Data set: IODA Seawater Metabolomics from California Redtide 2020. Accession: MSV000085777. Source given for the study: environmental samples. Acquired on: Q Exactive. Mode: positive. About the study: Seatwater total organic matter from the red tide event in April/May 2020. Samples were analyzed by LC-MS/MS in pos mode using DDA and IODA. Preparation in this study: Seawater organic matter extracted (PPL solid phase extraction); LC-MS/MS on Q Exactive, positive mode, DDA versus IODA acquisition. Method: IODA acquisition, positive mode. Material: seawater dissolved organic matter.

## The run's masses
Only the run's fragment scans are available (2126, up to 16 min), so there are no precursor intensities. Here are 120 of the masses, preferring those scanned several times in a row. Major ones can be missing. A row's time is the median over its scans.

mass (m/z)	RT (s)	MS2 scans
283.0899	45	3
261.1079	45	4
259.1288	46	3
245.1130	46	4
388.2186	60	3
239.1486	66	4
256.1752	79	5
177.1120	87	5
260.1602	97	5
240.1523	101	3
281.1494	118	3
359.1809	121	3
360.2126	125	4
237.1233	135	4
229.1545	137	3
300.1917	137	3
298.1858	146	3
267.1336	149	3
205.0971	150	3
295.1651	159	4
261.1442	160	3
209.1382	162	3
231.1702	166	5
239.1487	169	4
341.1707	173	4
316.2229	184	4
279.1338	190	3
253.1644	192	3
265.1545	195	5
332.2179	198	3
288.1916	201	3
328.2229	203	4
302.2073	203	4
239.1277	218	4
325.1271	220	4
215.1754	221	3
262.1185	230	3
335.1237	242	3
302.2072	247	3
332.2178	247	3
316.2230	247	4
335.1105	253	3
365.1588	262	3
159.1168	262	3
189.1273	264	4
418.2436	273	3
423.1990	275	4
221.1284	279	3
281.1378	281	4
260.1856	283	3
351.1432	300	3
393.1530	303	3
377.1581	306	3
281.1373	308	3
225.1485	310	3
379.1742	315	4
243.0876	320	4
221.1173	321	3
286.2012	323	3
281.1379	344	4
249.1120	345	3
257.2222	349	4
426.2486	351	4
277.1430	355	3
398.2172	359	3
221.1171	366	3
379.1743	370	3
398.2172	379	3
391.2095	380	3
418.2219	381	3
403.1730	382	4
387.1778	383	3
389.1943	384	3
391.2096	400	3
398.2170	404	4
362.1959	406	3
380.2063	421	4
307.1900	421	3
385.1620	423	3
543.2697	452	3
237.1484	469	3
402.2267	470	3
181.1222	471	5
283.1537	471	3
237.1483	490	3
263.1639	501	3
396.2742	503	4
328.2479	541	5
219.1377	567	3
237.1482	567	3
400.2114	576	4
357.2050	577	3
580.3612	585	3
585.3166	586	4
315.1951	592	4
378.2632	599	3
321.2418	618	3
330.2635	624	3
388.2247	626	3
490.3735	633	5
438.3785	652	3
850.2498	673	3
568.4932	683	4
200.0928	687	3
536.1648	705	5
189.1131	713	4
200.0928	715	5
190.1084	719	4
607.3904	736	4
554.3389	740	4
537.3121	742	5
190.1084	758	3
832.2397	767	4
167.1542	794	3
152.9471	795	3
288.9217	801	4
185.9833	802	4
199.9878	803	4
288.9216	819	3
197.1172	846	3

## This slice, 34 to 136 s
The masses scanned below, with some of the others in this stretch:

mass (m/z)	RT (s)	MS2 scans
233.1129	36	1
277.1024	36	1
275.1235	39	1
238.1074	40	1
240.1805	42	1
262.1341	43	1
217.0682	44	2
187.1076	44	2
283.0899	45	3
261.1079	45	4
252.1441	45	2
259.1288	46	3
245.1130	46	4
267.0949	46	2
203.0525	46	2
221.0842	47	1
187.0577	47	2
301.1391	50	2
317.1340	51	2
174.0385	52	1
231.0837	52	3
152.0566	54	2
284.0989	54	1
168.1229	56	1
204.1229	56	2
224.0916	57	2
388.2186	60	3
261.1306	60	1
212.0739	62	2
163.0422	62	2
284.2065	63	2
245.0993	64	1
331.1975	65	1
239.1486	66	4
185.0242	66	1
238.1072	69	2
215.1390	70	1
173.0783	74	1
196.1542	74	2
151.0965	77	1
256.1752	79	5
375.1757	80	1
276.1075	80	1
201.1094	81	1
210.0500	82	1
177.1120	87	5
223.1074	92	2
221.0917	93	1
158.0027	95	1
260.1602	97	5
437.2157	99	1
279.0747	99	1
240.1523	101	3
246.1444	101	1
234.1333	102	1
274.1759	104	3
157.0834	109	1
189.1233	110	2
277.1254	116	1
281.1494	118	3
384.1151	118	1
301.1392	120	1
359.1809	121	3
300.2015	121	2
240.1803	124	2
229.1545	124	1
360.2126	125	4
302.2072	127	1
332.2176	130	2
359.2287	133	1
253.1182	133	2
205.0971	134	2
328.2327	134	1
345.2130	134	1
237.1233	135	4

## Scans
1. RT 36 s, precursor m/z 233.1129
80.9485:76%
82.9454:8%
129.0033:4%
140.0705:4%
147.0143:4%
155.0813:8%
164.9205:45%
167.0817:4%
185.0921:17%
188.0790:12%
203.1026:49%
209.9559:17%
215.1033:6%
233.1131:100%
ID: Ion formula probably C9H17N2O5+. This spectrum alone may not be enough to confirm it.

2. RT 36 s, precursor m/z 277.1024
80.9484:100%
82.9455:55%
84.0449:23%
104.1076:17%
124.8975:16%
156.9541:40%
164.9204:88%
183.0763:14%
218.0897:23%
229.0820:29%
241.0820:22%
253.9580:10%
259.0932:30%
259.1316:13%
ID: Losses from the precursor: H2O to 259.0932, 2 H2O to 241.0820. Small ions: 104.1076 C5H14NO+, 84.0449 C4H6NO+. Commonly read as 104.1076 (choline), 84.0449 (glutamate or glutamine fragment), though other structures fit.

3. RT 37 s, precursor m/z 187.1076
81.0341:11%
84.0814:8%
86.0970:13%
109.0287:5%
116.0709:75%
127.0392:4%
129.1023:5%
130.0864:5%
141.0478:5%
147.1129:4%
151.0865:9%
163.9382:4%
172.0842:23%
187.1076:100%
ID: The ion is C8H15N2O3+. Likely class: Carboxylic acids and derivatives.
Peak assignments: 187.1076 C8H15N2O3+ (precursor); 151.0865 C8H11N2O+ loss of 2 H2O; 130.0864 C6H12NO2+ loss of C2H3NO; 129.1023 C6H13N2O+ loss of C2H2O2; 127.0392 C6H7O3+ loss of C2H8N2; 116.0709 C5H10NO2+ loss of C3H5NO; 109.0287 C6H5O2+; 86.0970 C5H12N+ loss of C3H3NO3; 84.0814 C5H10N+ loss of C3H5NO3; 81.0341 C5H5O+ loss of C3H10N2O2

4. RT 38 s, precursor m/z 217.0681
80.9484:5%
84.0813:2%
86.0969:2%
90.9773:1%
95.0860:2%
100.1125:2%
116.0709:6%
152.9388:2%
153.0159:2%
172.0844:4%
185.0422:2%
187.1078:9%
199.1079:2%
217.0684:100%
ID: Losses from the precursor: CH4O to 185.0422.

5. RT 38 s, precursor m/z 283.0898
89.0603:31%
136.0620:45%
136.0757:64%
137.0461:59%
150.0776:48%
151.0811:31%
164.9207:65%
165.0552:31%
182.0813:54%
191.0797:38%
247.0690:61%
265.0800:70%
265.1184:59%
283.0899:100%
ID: Likely formula C10H16N2O6 ([M+Na]+, ion C10H16N2NaO6+). Likely class: Carboxylic acids and derivatives. Another ion of the same compound would help confirm this.
Peak assignments: 283.0899 C10H16N2NaO6+ (precursor); 265.0800 C10H14N2NaO5+ loss of H2O; 191.0797 C8H12N2NaO2+ loss of C2H4O4; 182.0813 C9H12NO3+ loss of CH4NNaO3; 165.0552 C9H9O3+; 136.0757 C8H10NO+ loss of C2H6NNaO5; 89.0603 C4H9O2+ loss of C6H7N2NaO4

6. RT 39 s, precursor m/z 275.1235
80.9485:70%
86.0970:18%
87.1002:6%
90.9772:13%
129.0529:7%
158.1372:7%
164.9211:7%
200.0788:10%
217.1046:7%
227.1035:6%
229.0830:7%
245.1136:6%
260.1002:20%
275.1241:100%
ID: The ion is C11H19N2O6+. This scan alone may not settle the call.

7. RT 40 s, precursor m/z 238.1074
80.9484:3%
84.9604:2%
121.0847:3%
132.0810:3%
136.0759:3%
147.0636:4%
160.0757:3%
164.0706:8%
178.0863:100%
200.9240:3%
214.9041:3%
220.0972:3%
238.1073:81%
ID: Likely formula C12H15NO4 ([M+H]+, ion C12H16NO4+).
Peak assignments: 238.1073 C12H16NO4+ (precursor); 178.0863 C10H12NO2+ loss of C2H4O2; 164.0706 C9H10NO2+ loss of C3H6O2

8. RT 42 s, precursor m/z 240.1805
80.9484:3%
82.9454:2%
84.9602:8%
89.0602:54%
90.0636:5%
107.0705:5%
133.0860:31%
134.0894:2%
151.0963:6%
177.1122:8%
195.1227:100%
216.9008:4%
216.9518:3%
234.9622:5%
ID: Likely 3,6,9,12-Tetraoxatetradecan-1-ol, CCOCCOCCOCCOCCO (C10H22O5, [M+NH4]+).
Chance of each structure for C10H22O5 [M+NH4]+: 3,6,9,12-Tetraoxatetradecan-1-ol, CCOCCOCCOCCOCCO 72%; not listed 28%
Peak assignments: 195.1227 C8H19O5+ loss of C2H7N; 177.1122 C8H17O4+; 151.0963 C6H15O4+ loss of C4H11NO; 107.0705 C4H11O3+ loss of C6H15NO2; 89.0602 C4H9O2+

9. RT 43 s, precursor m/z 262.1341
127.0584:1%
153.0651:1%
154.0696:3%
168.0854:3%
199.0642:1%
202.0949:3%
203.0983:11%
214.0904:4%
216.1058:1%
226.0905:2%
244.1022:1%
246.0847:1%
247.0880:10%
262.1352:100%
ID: Unknown.

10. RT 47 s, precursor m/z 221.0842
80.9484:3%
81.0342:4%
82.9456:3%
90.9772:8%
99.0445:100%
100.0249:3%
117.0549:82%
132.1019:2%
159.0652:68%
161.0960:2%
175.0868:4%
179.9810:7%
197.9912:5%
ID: Ion formula probably C9H17O4S+.
Chance of each structure for C9H17O4S [M]+: CC(=O)OC(CC[S+](C)C)CC(=O)O (in silico) 5%; CC(=O)OCCOC(=O)CC[S+](C)C (in silico) 3%; CC(=O)OCC(C[S+](C)C)OC(C)=O (in silico) 3%; not listed 89%
Peak assignments: 159.0652 C7H11O4+ loss of C2H6S; 117.0549 C5H9O3+ loss of C4H8OS; 99.0445 C5H7O2+ loss of C4H10O2S; 81.0342 C5H5O+

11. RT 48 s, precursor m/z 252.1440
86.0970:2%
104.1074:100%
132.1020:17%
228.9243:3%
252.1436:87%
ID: Likely formula C10H22NO6 ([M]+, ion C10H22NO6+).
Chance of each structure for C10H22NO6 [M]+: C[N+](C)(C)CCOC(=O)C(O)C(O)C(O)CO (in silico) 20%; not listed 80%
Peak assignments: 252.1436 C10H22NO6+ (precursor); 132.1020 C6H14NO2+ loss of C4H8O4; 104.1074 C5H14NO+ loss of C5H8O5

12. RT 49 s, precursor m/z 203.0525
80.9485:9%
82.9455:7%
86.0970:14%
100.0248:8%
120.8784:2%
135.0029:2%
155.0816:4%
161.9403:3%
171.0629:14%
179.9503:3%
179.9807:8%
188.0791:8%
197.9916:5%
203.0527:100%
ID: No confident match or formula.

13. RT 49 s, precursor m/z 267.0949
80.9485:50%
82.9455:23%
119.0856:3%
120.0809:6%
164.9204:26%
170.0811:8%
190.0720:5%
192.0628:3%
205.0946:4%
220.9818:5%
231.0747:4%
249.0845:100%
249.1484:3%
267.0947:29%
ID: Ion formula probably C10H16N2NaO5+.
Chance of each structure for C10H16N2O5 [M+Na]+: Palythine, COC1=C(NCC(=O)O)CC(O)(CO)CC1=N 16%; not listed 84%
Peak assignments: 267.0947 C10H16N2NaO5+ (precursor); 249.0845 C10H14N2NaO4+ loss of H2O; 190.0720 C7H12NO5+ loss of C3H4NNa; 170.0811 C8H12NO3+ loss of C2H4NNaO2; 120.0809 C8H10N+ loss of C2H6NNaO5

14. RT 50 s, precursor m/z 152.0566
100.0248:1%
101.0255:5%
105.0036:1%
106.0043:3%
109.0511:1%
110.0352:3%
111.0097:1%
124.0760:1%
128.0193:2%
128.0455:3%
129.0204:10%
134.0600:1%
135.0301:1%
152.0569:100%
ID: The ion is C5H6N5O+.

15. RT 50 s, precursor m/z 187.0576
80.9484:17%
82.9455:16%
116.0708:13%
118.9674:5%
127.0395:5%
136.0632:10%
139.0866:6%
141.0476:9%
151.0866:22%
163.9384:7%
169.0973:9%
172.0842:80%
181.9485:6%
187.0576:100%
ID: Ion formula probably C6H12NaO5+. This spectrum alone may not be enough to confirm it.

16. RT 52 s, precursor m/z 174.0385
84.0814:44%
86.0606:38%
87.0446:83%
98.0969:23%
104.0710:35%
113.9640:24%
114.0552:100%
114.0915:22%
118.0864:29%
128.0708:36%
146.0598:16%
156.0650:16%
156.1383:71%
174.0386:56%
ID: Ion formula probably C5H5N5NaO+. Another ion of the same compound would help confirm this.

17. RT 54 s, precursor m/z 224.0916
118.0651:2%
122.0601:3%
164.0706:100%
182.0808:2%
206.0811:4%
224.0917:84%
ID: The ion is C11H14NO4+.
Peak assignments: 224.0917 C11H14NO4+ (precursor); 164.0706 C9H10NO2+ loss of C2H4O2

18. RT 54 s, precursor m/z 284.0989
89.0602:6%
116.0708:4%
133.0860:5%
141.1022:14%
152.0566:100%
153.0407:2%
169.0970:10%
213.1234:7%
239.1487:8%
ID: Tentatively Guanosine, Nc1nc2c(ncn2C2OC(CO)C(O)C2O)c(=O)[nH]1 or a related isomer (C10H13N5O5, [M+H]+).
Chance of each structure for C10H13N5O5 [M+H]+: Guanosine, Nc1nc2c(ncn2C2OC(CO)C(O)C2O)c(=O)[nH]1 8%; O=c1[nH]c(NC2OCC(O)C(O)C2O)nc2nc[nH]c12 6%; Nc1nc2nc[nH]c2c(=O)n1C1OCC(O)C(O)C1O 5%; not listed 81%
Peak assignments: 169.0970 C8H13N2O2+ loss of C2HN3O3; 152.0566 C5H6N5O+ loss of C5H8O4; 141.1022 C7H13N2O+ loss of C3HN3O4; 89.0602 C4H9O2+ loss of C6H5N5O3

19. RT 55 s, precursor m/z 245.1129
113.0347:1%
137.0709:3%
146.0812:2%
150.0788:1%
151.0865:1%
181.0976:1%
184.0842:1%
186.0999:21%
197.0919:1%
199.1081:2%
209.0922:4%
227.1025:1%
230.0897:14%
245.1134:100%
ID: Likely Palythine, COC1=C(NCC(=O)O)CC(O)(CO)CC1=N (C10H16N2O5, [M+H]+). Likely class: Carboxylic acids and derivatives.
Chance of each structure for C10H16N2O5 [M+H]+: Palythine, COC1=C(NCC(=O)O)CC(O)(CO)CC1=N 79%; not listed 21%
Peak assignments: 245.1134 C10H17N2O5+ (precursor); 230.0897 C9H14N2O5+•; 227.1025 C10H15N2O4+ loss of H2O; 209.0922 C10H13N2O3+ loss of 2 H2O; 199.1081 C9H15N2O3+ loss of CH2O2; 197.0919 C9H13N2O3+ loss of CH4O2; 181.0976 C9H13N2O2+ loss of CH2O2 + H2O; 151.0865 C8H11N2O+ loss of C2H6O4; 146.0812 C6H12NO3+ loss of C4H5NO2; 137.0709 C7H9N2O+ loss of C3H8O4; 113.0347 C4H5N2O2+ loss of C6H12O3

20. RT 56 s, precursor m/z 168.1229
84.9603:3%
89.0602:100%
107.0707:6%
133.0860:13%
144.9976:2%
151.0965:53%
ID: Likely Triethylene glycol, OCCOCCOCCO (C6H14O4, [M+NH4]+). Likely class: Organooxygen compounds.
Chance of each structure for C6H14O4 [M+NH4]+: Triethylene glycol, OCCOCCOCCO 80%; not listed 20%
Peak assignments: 151.0965 C6H15O4+ loss of NH3; 107.0707 C4H11O3+ loss of C2H7NO; 89.0602 C4H9O2+

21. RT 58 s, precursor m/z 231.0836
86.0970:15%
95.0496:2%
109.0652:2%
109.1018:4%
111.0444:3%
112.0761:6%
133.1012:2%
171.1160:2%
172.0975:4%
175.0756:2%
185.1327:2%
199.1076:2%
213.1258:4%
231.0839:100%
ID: Small ions: 95.0496 C6H7O+.

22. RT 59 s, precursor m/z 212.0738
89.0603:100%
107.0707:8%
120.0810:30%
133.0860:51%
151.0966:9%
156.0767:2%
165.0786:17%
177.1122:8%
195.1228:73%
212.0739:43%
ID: Small ions: 120.0810 C8H10N+. Commonly read as 120.0810 (phenylalanine immonium), though other structures fit.

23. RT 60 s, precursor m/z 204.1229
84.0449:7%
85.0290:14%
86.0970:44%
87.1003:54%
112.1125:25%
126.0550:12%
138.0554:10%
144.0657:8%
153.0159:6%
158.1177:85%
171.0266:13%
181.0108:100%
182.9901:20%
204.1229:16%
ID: The ion is C9H18NO4+. Likely class: Carboxylic acids and derivatives.
Peak assignments: 204.1229 C9H18NO4+ (precursor); 158.1177 C8H16NO2+ loss of CH2O2; 144.0657 C6H10NO3+ loss of C3H8O; 138.0554 C7H8NO2+; 126.0550 C6H8NO2+; 112.1125 C7H14N+ loss of C2H4O4; 86.0970 C5H12N+ loss of C4H6O4; 85.0290 C4H5O2+ loss of C5H13NO2; 84.0449 C4H6NO+ loss of C5H12O3

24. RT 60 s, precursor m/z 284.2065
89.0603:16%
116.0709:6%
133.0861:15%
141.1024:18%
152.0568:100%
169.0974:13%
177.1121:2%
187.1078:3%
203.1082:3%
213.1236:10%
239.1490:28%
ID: Ion formula probably C12H30NO6+. This spectrum alone may not be enough to confirm it.

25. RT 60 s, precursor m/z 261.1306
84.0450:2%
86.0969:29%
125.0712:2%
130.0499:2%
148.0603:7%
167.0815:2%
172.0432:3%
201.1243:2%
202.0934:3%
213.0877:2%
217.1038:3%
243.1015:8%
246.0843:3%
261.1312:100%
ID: Small ions: 167.0815 C8H11N2O2+, 125.0712 C6H9N2O+. Candidate ion formulas, none certain: C8H17N6O4+ 0.10.

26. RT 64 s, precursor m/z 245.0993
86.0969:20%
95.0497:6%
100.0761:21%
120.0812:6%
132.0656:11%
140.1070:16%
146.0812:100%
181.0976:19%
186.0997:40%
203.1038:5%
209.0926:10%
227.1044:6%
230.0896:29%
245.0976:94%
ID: Small ions: 140.1070 C8H14NO+, 120.0812 C8H10N+, 95.0497 C6H7O+.

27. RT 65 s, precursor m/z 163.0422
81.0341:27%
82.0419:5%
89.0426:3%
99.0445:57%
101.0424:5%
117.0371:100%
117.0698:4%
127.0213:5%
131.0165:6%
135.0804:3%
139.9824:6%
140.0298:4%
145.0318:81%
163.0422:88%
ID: The ion is C6H11O3S+.
Chance of each structure for C6H10O3S [M+H]+: C[S+]([O-])CCC=CC(=O)O (in silico) 14%; not listed 86%
Peak assignments: 163.0422 C6H11O3S+ (precursor); 145.0318 C6H9O2S+ loss of H2O; 131.0165 C5H7O2S+ loss of CH4O; 127.0213 C6H7OS+ loss of 2 H2O; 117.0371 C5H9OS+ loss of CH2O2; 101.0424 C5H9S+ loss of CH2O3; 99.0445 C5H7O2+ loss of CH4OS; 81.0341 C5H5O+

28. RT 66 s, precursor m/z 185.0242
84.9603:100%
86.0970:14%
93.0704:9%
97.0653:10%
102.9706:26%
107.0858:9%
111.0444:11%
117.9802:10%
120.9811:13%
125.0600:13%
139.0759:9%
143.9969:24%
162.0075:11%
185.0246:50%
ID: Small ions: 111.0444 C6H7O2+.

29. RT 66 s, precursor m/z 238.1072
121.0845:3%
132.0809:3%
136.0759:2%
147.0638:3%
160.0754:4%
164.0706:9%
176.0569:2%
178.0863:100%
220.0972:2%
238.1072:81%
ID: Likely formula C12H15NO4 ([M+H]+, ion C12H16NO4+).
Peak assignments: 238.1072 C12H16NO4+ (precursor); 178.0863 C10H12NO2+ loss of C2H4O2; 164.0706 C9H10NO2+ loss of C3H6O2; 160.0754 C10H10NO+ loss of C2H6O3

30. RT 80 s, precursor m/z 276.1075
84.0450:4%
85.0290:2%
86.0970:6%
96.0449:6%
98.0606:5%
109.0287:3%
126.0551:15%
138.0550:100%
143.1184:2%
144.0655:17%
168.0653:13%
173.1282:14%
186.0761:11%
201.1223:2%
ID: The ion is C11H18NO7+. Likely class: Organooxygen compounds.
Peak assignments: 186.0761 C8H12NO4+ loss of C3H6O3; 168.0653 C8H10NO3+ loss of C3H8O4; 144.0655 C6H10NO3+ loss of C5H8O4; 138.0550 C7H8NO2+ loss of C4H10O5; 126.0551 C6H8NO2+ loss of C5H10O5; 98.0606 C5H8NO+ loss of C6H10O6; 96.0449 C5H6NO+ loss of C6H12O6; 86.0970 C5H12N+ loss of C6H6O7; 84.0450 C4H6NO+ loss of C7H12O6

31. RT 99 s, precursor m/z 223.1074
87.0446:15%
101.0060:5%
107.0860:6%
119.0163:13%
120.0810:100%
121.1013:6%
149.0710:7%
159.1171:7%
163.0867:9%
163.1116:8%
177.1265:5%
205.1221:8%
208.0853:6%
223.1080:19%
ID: Ion formula probably C11H15N2O3+. Likely class: Carboxylic acids and derivatives.
Peak assignments: 223.1080 C11H15N2O3+ (precursor); 163.0867 C9H11N2O+ loss of C2H4O2; 149.0710 C8H9N2O+ loss of C3H6O2; 120.0810 C8H10N+ loss of C3H5NO3; 107.0860 C8H11+ loss of C3H4N2O3; 87.0446 C4H7O2+ loss of C7H8N2O

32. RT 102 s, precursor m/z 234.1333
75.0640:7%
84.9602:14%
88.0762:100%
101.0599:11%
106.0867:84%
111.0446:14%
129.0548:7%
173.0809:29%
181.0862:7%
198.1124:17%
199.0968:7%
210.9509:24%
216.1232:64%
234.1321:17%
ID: Likely formula C10H19NO5 ([M+H]+, ion C10H20NO5+).
Chance of each structure for C10H19NO5 [M+H]+: O=C(O)CCCCC(=O)OCCNCCO (in silico) 8%; 6-[bis(2-hydroxyethyl)amino]-6-oxohexanoic acid, O=C(O)CCCCC(=O)N(CCO)CCO (in silico) 4%; not listed 88%
Peak assignments: 234.1321 C10H20NO5+ (precursor); 216.1232 C10H18NO4+ loss of H2O; 199.0968 C10H15O4+ loss of H2O + NH3; 198.1124 C10H16NO3+ loss of 2 H2O; 181.0862 C10H13O3+ loss of 2 H2O + NH3; 173.0809 C8H13O4+ loss of C2H7NO; 129.0548 C6H9O3+ loss of C4H11NO2; 111.0446 C6H7O2+; 106.0867 C4H12NO2+ loss of C6H8O3; 101.0599 C5H9O2+ loss of C5H11NO3; 88.0762 C4H10NO+ loss of C6H10O4

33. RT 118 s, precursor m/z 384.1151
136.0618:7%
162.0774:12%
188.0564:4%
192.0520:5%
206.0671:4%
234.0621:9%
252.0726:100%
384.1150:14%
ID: Neutral formula C14H17N5O8 ([M+H]+); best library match S-N6-succinyladenosine, SMILES n1cn(C2OC(CO)C(O)C2O)c2ncnc(NC(CC(=O)O)C(=O)O)c12.
Peak assignments: 384.1150 C14H18N5O8+ (precursor); 252.0726 C9H10N5O4+ loss of C5H8O4; 192.0520 C7H6N5O2+ loss of C7H12O6; 136.0618 C5H6N5+ protonated adenine

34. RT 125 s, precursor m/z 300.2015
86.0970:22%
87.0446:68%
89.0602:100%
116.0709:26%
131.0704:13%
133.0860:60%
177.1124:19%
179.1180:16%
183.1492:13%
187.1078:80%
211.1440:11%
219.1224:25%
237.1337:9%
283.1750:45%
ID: The ion is C12H30NO7+.
Peak assignments: 283.1750 C12H27O7+ loss of NH3; 237.1337 C10H21O6+; 219.1224 C10H19O5+; 131.0704 C6H11O3+; 89.0602 C4H9O2+; 87.0446 C4H7O2+

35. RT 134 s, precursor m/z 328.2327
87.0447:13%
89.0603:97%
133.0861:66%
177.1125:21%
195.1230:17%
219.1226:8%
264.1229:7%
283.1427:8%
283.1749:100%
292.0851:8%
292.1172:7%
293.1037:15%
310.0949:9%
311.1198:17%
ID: Likely formula C14H30O7 ([M+NH4]+, ion C14H34NO7+). Likely class: Organooxygen compounds.
Peak assignments: 283.1749 C12H27O7+ loss of C2H7N; 195.1230 C8H19O5+ loss of C6H15NO2; 177.1125 C8H17O4+; 89.0603 C4H9O2+; 87.0447 C4H7O2+

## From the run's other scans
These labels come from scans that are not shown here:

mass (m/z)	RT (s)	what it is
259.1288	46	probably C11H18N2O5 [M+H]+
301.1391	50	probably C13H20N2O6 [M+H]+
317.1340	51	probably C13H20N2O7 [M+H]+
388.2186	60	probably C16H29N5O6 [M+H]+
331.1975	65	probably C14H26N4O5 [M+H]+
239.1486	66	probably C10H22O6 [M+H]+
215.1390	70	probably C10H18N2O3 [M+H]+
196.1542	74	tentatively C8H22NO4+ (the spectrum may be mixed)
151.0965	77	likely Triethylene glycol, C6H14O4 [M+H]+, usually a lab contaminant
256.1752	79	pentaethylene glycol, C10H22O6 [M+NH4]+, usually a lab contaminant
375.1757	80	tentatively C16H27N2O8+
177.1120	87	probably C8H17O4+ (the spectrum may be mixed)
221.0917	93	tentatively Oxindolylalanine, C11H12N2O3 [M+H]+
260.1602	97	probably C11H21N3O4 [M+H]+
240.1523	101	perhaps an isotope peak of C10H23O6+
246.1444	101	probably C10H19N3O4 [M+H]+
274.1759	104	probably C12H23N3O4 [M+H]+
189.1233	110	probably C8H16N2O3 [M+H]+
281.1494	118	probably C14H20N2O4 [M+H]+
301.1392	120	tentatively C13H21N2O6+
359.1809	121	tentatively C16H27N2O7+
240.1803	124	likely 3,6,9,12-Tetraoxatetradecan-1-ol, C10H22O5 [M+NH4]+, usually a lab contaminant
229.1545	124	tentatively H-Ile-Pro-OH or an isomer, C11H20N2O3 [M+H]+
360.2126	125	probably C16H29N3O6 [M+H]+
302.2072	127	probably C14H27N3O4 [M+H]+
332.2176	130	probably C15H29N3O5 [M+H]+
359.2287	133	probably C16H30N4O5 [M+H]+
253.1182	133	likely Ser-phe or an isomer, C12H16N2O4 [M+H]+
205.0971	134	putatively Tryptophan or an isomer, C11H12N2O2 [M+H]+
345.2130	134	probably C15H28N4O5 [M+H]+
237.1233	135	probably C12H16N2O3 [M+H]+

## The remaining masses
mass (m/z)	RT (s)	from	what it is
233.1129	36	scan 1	tentatively C9H17N2O5+
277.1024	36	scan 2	unassigned
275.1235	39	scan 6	probably C11H19N2O6+
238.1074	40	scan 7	probably C12H15NO4 [M+H]+
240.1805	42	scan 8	likely 3,6,9,12-Tetraoxatetradecan-1-ol, C10H22O5 [M+NH4]+, usually a lab contaminant
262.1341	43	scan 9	unassigned
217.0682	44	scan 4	unassigned
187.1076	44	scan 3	C8H15N2O3+
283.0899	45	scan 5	probably C10H16N2O6 [M+Na]+
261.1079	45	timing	probably [M+H]+ of the molecule that gives 283.0899 (C10H16N2O6)
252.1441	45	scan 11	probably C10H22NO6 [M]+
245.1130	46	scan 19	likely Palythine, C10H16N2O5 [M+H]+
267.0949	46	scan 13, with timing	probably [M+Na]+ of the molecule that gives 245.1130 (likely Palythine)
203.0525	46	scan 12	unassigned
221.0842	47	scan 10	tentatively C9H17O4S+
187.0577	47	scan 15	tentatively C6H12NaO5+
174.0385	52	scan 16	tentatively C5H5N5NaO+
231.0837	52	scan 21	unassigned
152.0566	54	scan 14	probably C5H6N5O+
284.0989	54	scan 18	tentatively Guanosine or an isomer, C10H13N5O5 [M+H]+
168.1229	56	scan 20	likely Triethylene glycol, C6H14O4 [M+NH4]+, usually a lab contaminant
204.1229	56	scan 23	C9H18NO4+
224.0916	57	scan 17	C11H14NO4+
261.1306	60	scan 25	unassigned
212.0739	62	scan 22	unassigned
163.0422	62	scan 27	C6H11O3S+
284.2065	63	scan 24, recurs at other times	tentatively C12H30NO6+ (perhaps background, or a peak's tail)
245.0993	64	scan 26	unassigned
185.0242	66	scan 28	unassigned
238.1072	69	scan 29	probably C12H15NO4 [M+H]+
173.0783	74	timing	probably [M+Na]+ of the molecule that gives 151.0965 (likely Triethylene glycol), usually a lab contaminant
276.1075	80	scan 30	C11H18NO7+
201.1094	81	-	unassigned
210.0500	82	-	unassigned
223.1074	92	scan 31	tentatively C11H15N2O3+
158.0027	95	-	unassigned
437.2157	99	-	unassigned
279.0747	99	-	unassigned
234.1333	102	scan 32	probably C10H19NO5 [M+H]+
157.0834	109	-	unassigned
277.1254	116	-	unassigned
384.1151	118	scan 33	putatively S-N6-succinyladenosine, C14H17N5O8 [M+H]+
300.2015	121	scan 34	C12H30NO7+
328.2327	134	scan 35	probably C14H30O7 [M+NH4]+

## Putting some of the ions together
- At 45 s, 2 masses probably come from one molecule, C10H16N2O6: 283.0899 [M+Na]+ and 261.1079 [M+H]+.
- At 46 s, 2 masses probably come from one molecule, likely Palythine (C10H16N2O5): 245.1130 [M+H]+ and 267.0949 [M+Na]+.
- At 77 s, 2 masses probably come from one molecule, likely Triethylene glycol (C6H14O4), usually a lab contaminant: 151.0965 [M+H]+ and 173.0783 [M+Na]+.